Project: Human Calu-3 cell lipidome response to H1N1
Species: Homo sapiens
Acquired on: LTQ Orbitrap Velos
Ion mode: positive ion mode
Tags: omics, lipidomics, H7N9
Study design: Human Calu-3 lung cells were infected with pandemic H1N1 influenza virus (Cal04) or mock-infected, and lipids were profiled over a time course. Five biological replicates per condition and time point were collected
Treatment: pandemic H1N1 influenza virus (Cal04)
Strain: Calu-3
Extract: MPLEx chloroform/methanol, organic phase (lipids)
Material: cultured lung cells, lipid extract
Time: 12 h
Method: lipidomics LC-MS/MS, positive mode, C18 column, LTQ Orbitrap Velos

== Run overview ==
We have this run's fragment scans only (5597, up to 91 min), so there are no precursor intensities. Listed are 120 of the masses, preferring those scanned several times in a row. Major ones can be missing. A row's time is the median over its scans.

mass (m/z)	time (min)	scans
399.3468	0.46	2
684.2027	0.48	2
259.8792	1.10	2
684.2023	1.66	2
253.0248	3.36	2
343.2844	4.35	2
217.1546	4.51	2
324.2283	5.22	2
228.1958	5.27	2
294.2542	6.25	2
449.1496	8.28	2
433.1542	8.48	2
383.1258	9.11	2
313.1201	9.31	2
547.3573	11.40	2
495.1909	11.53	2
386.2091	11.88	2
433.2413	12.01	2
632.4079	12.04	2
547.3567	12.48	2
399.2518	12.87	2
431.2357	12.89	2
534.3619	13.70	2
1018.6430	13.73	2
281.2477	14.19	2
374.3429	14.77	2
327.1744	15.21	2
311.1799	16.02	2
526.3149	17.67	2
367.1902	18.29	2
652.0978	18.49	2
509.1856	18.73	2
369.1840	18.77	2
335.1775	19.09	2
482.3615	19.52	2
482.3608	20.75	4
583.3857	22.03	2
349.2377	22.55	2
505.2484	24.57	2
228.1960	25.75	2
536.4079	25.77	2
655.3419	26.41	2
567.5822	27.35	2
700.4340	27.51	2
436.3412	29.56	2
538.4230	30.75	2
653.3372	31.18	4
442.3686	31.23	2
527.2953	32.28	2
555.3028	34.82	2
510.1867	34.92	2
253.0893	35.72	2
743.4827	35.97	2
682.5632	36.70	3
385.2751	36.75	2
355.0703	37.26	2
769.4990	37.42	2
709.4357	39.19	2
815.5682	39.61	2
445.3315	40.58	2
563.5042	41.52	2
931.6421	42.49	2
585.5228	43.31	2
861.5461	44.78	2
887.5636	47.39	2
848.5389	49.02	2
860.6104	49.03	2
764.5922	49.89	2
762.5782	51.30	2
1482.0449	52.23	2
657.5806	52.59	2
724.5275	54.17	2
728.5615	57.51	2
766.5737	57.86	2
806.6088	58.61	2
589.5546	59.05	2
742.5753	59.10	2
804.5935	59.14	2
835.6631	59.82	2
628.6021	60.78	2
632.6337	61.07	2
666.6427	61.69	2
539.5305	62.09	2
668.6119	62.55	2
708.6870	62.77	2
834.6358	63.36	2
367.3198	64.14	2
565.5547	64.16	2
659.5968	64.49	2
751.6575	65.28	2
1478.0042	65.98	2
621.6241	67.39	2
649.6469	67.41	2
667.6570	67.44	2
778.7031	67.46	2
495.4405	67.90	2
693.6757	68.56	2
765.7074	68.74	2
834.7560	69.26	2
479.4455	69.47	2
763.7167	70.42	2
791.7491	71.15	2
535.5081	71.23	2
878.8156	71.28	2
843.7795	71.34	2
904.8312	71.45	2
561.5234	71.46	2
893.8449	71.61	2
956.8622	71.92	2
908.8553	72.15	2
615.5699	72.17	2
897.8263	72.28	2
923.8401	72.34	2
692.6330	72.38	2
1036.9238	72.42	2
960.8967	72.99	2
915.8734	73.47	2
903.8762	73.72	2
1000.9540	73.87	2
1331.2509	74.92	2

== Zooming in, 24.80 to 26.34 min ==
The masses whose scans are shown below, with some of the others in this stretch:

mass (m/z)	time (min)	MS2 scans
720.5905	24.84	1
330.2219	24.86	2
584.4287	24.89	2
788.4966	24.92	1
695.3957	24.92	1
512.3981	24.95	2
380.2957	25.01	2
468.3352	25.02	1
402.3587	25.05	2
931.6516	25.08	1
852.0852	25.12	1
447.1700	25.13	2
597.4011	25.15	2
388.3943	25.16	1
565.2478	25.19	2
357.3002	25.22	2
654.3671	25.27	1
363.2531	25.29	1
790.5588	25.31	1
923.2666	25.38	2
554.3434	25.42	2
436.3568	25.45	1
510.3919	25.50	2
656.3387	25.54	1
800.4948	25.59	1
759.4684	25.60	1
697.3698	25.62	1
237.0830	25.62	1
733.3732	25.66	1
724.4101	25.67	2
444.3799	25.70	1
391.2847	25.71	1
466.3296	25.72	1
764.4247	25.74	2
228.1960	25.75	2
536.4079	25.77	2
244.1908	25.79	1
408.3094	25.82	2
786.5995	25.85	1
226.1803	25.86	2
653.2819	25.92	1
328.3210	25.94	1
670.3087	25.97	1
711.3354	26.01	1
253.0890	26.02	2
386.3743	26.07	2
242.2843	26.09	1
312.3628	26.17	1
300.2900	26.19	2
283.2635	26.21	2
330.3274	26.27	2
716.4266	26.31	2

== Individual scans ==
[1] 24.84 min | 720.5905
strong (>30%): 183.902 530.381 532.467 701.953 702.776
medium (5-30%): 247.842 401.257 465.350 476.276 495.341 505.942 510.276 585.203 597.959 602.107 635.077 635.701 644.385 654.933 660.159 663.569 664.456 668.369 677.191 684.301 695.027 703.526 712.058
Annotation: Ion formula probably C40H83NO7P+.

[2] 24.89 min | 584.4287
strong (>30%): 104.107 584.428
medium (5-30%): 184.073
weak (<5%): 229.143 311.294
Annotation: Formula candidates: C29H63NO8P+, score 0.40; C36H58NO5+, score 0.08. Small ions: 104.107 C5H14NO+. Possible markers: 104.107 (choline).

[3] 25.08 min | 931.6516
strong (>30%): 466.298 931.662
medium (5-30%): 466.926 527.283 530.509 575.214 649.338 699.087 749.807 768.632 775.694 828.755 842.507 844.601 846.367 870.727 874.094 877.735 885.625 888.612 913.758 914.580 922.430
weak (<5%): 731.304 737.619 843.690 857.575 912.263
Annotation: Ion formula probably C46H97N2O12P2+. This ion alone may not settle the call.

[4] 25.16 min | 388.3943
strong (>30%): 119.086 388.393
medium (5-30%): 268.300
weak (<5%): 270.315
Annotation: Ion C27H50N+, likely [M]+ of C27H50N; structure open.
Peaks:
119.086 = C9H11+
268.300 = C18H38N+
270.315 = C18H40N+
388.393 = precursor
Possible structures for C27H50N [M]+ (probability):
(4-ethylphenyl)methyl-hexadecyl-dimethylazanium, CCCCCCCCCCCCCCCC[N+](C)(C)Cc1ccc(CC)cc1 (0.46)
something else (0.54)

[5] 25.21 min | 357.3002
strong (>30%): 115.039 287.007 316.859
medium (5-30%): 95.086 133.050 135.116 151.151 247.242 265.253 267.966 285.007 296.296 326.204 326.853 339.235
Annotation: Ion C21H41O4+, likely [M+H]+ of C21H40O4; structure open.
Peaks:
95.086 = C7H11+
115.039 = C5H7O3+
133.050 = C5H9O4+
135.116 = C10H15+
247.242 = C18H31+
265.253 = C18H33O+

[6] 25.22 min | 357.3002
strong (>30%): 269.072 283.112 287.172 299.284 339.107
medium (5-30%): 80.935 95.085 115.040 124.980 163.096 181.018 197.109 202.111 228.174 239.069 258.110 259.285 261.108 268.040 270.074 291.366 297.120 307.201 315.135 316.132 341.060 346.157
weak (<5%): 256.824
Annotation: Ion formula C21H41O4+; adduct and structure open. A better scan would help confirm this.

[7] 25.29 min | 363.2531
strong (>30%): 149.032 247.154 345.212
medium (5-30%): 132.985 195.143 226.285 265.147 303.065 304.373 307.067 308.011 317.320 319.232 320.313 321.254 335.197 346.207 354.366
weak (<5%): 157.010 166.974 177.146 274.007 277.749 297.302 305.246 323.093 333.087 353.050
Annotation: Ion formula probably C22H35O4+. Some main peaks are unassigned, so the spectrum may be mixed.

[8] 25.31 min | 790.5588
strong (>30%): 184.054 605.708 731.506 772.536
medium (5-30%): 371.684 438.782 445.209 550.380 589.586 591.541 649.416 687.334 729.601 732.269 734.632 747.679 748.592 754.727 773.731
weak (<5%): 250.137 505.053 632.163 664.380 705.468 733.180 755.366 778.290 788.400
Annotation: Ion formula probably C42H81NO10P+.

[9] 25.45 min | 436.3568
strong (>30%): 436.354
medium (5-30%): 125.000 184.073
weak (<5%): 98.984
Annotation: Ion C23H51NO4P+, likely [M+H]+ of C23H50NO4P; structure open.
Peaks:
98.984 = H4O4P+
125.000 = C2H6O4P+
184.073 = C5H15NO4P+
436.354 = precursor
Possible structures (probability):
2-[hydroxy(octadecoxy)phosphoryl]oxyethyl-trimethylazanium, CCCCCCCCCCCCCCCCCCOP(=O)([O-])OCC[N+](C)(C)C as [M+H]+ (0.48)
CCCCCCCCCCCCCCCCC(C)OP(=O)(O)OCC[N+](C)(C)C as [M+H]+ (0.05)
something else (0.47)

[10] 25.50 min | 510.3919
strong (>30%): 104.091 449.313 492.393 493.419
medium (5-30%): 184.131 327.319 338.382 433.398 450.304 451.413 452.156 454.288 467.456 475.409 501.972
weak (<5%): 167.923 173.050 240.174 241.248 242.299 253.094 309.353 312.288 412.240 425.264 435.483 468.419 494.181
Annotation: Ion formula C26H57NO6P+; adduct and structure open. A better scan would help confirm this.

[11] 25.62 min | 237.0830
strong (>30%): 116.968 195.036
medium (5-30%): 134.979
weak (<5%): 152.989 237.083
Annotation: Reads as inorganic or metal-containing ion.

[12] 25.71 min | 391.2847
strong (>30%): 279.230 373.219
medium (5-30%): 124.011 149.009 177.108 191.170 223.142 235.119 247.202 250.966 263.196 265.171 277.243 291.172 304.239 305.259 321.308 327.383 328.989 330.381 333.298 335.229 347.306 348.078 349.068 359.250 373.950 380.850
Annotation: Ion formula probably C24H39O4+. A better scan would help confirm this.

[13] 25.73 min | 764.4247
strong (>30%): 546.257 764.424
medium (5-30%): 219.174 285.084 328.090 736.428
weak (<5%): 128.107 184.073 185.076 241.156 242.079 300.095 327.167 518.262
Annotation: Ion formula probably C44H59N3NaO7+.
Peaks:
128.107 = C7H14NO+
219.174 = C15H23O+
242.079 = C12H13NNaO3+
285.084 = C13H14N2NaO4+
300.095 = C13H15N3NaO4+
327.167 = C17H24N2NaO3+
328.090 = C14H15N3NaO5+
518.262 = C28H37N3NaO5+
736.428 = C43H59N3NaO6+
764.424 = precursor

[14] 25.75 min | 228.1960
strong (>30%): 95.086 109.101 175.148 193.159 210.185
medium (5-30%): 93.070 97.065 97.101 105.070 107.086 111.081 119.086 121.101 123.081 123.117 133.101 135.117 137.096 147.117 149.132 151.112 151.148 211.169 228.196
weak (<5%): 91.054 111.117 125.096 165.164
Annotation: Ion formula C13H26NO2+; adduct and structure open.
Peaks:
91.054 = C7H7+
93.070 = C7H9+
95.086 = C7H11+
97.065 = C6H9O+
97.101 = C7H13+
105.070 = C8H9+
107.086 = C8H11+
109.101 = C8H13+
111.081 = C7H11O+
111.117 = C8H15+
119.086 = C9H11+
121.101 = C9H13+
123.081 = C8H11O+
123.117 = C9H15+
125.096 = C8H13O+
133.101 = C10H13+
135.117 = C10H15+
147.117 = C11H15+
149.132 = C11H17+
151.112 = C10H15O+
151.148 = C11H19+
165.164 = C12H21+
175.148 = C13H19+
193.159 = C13H21O+
210.185 = C13H24NO+
211.169 = C13H23O2+
228.196 = precursor

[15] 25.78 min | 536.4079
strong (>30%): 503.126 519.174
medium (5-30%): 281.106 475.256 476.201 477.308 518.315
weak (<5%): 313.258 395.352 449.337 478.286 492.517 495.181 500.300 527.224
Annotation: Ion formula C28H59NO6P+; adduct and structure open. A better scan would help confirm this. Some main peaks are unassigned, so the spectrum may be mixed.

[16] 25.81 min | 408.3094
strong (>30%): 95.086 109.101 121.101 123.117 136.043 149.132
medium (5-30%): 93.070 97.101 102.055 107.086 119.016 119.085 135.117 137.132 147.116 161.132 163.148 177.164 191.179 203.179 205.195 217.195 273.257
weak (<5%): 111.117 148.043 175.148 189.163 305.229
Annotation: Small ions: 163.148 C12H19+, 161.132 C12H17+, 149.132 C11H17+, 147.116 C11H15+, 137.132 C10H17+, 135.117 C10H15+, 123.117 C9H15+, 121.101 C9H13+, 119.085 C9H11+, 109.101 C8H13+, 107.086 C8H11+, 102.055 C4H8NO2+, 97.101 C7H13+, 95.086 C7H11+, 93.070 C7H9+.

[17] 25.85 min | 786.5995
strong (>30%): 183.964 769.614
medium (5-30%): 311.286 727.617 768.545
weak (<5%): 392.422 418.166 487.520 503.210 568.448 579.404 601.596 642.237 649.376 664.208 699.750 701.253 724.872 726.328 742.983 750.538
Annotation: Ion formula probably C44H85NO8P+.
Peaks:
183.964 = C2H3NO7P+
568.448 = C33H63NO4P+

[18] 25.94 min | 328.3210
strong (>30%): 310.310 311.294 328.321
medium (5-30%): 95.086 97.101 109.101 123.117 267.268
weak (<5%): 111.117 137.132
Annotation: [M+H]+ of C20H41NO2; probably NAE 18:0, CCCCCCCCCCCCCCCCCC(=O)NCCO or a near isomer. Class: Organonitrogen compounds.
Peaks:
95.086 = C7H11+
97.101 = C7H13+
109.101 = C8H13+
123.117 = C9H15+
267.268 = C18H35O+
310.310 = C20H40NO+
311.294 = C20H39O2+
328.321 = precursor

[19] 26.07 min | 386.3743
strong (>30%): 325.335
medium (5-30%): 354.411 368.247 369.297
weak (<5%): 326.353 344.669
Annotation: Formula candidates: C22H48N3O2+, score 0.14.

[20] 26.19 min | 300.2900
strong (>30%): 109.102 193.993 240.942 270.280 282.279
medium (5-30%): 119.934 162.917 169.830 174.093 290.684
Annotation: Ion C18H38NO2+, likely [M+H]+ of C18H37NO2; structure open.
Peaks:
109.102 = C8H13+
270.280 = C17H36NO+
282.279 = C18H36NO+

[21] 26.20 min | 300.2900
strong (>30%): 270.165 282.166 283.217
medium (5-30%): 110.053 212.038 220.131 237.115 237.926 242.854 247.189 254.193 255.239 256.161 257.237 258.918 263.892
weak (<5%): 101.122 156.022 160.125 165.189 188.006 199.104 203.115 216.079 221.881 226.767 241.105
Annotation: Ion formula probably C18H38NO2+. Some main peaks are unassigned, so the spectrum may be mixed.

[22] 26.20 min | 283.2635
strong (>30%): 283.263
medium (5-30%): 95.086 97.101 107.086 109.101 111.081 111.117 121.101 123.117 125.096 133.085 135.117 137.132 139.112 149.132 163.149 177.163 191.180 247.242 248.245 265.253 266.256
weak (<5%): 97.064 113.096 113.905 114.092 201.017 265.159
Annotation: Ion C18H35O2+, likely [M+H]+ of C18H34O2; structure open.
Peaks:
95.086 = C7H11+
97.064 = C6H9O+
97.101 = C7H13+
107.086 = C8H11+
109.101 = C8H13+
111.081 = C7H11O+
111.117 = C8H15+
113.096 = C7H13O+
121.101 = C9H13+
123.117 = C9H15+
125.096 = C8H13O+
135.117 = C10H15+
137.132 = C10H17+
139.112 = C9H15O+
149.132 = C11H17+
247.242 = C18H31+
265.253 = C18H33O+
283.263 = precursor

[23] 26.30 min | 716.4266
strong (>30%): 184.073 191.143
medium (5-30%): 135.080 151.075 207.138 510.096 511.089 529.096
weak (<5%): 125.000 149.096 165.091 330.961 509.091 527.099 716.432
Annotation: [M+H]+ of PC 32:9, C40H62NO8P (rule-based lipid annotation).
Peaks:
135.080 = C9H11O+
151.075 = C9H11O2+
184.073 = C5H15NO4P+
191.143 = C13H19O+
207.138 = C13H19O2+
716.432 = precursor

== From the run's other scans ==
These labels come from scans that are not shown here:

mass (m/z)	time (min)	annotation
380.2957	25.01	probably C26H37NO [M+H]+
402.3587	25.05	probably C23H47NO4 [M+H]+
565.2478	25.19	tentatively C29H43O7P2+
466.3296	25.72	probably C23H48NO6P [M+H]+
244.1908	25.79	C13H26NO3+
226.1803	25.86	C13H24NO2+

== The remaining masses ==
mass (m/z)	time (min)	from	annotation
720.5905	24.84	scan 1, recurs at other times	tentatively C40H83NO7P+ (perhaps background, or a peak's tail)
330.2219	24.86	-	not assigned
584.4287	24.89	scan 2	not assigned
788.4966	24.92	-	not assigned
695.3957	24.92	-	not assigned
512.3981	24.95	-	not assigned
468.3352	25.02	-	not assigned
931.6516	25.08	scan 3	tentatively C46H97N2O12P2+
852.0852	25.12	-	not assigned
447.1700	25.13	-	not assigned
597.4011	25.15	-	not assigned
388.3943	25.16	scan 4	probably C27H50N [M]+
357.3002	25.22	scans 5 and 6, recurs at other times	probably C21H40O4 [M+H]+ (perhaps background, or a peak's tail)
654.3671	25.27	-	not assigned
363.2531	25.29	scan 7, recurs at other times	tentatively C22H35O4+ (the spectrum may be mixed) (perhaps background, or a peak's tail)
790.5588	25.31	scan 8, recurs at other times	tentatively C42H81NO10P+ (perhaps background, or a peak's tail)
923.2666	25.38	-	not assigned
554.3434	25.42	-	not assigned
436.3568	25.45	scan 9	probably C23H50NO4P [M+H]+
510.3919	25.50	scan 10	probably C26H57NO6P+
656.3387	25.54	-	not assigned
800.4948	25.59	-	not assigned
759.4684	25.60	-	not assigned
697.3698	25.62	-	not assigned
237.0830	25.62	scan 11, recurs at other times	probably an inorganic or metal-containing ion (perhaps background, or a peak's tail)
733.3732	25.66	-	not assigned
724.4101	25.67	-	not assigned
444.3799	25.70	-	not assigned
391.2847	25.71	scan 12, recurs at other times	tentatively C24H39O4+ (perhaps background, or a peak's tail)
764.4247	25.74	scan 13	tentatively C44H59N3NaO7+
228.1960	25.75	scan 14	C13H26NO2+
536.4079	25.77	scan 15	probably C28H59NO6P+ (the spectrum may be mixed)
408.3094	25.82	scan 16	not assigned
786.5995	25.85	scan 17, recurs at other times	tentatively C44H85NO8P+ (perhaps background, or a peak's tail)
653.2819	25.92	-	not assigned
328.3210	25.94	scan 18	likely NAE 18:0 or an isomer, C20H41NO2 [M+H]+
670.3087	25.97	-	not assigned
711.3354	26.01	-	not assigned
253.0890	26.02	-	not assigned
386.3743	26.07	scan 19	not assigned
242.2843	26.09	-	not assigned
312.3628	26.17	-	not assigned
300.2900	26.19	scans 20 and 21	probably C18H37NO2 [M+H]+
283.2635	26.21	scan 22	probably C18H34O2 [M+H]+
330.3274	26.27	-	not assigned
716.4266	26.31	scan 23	PC 32:9, C40H62NO8P [M+H]+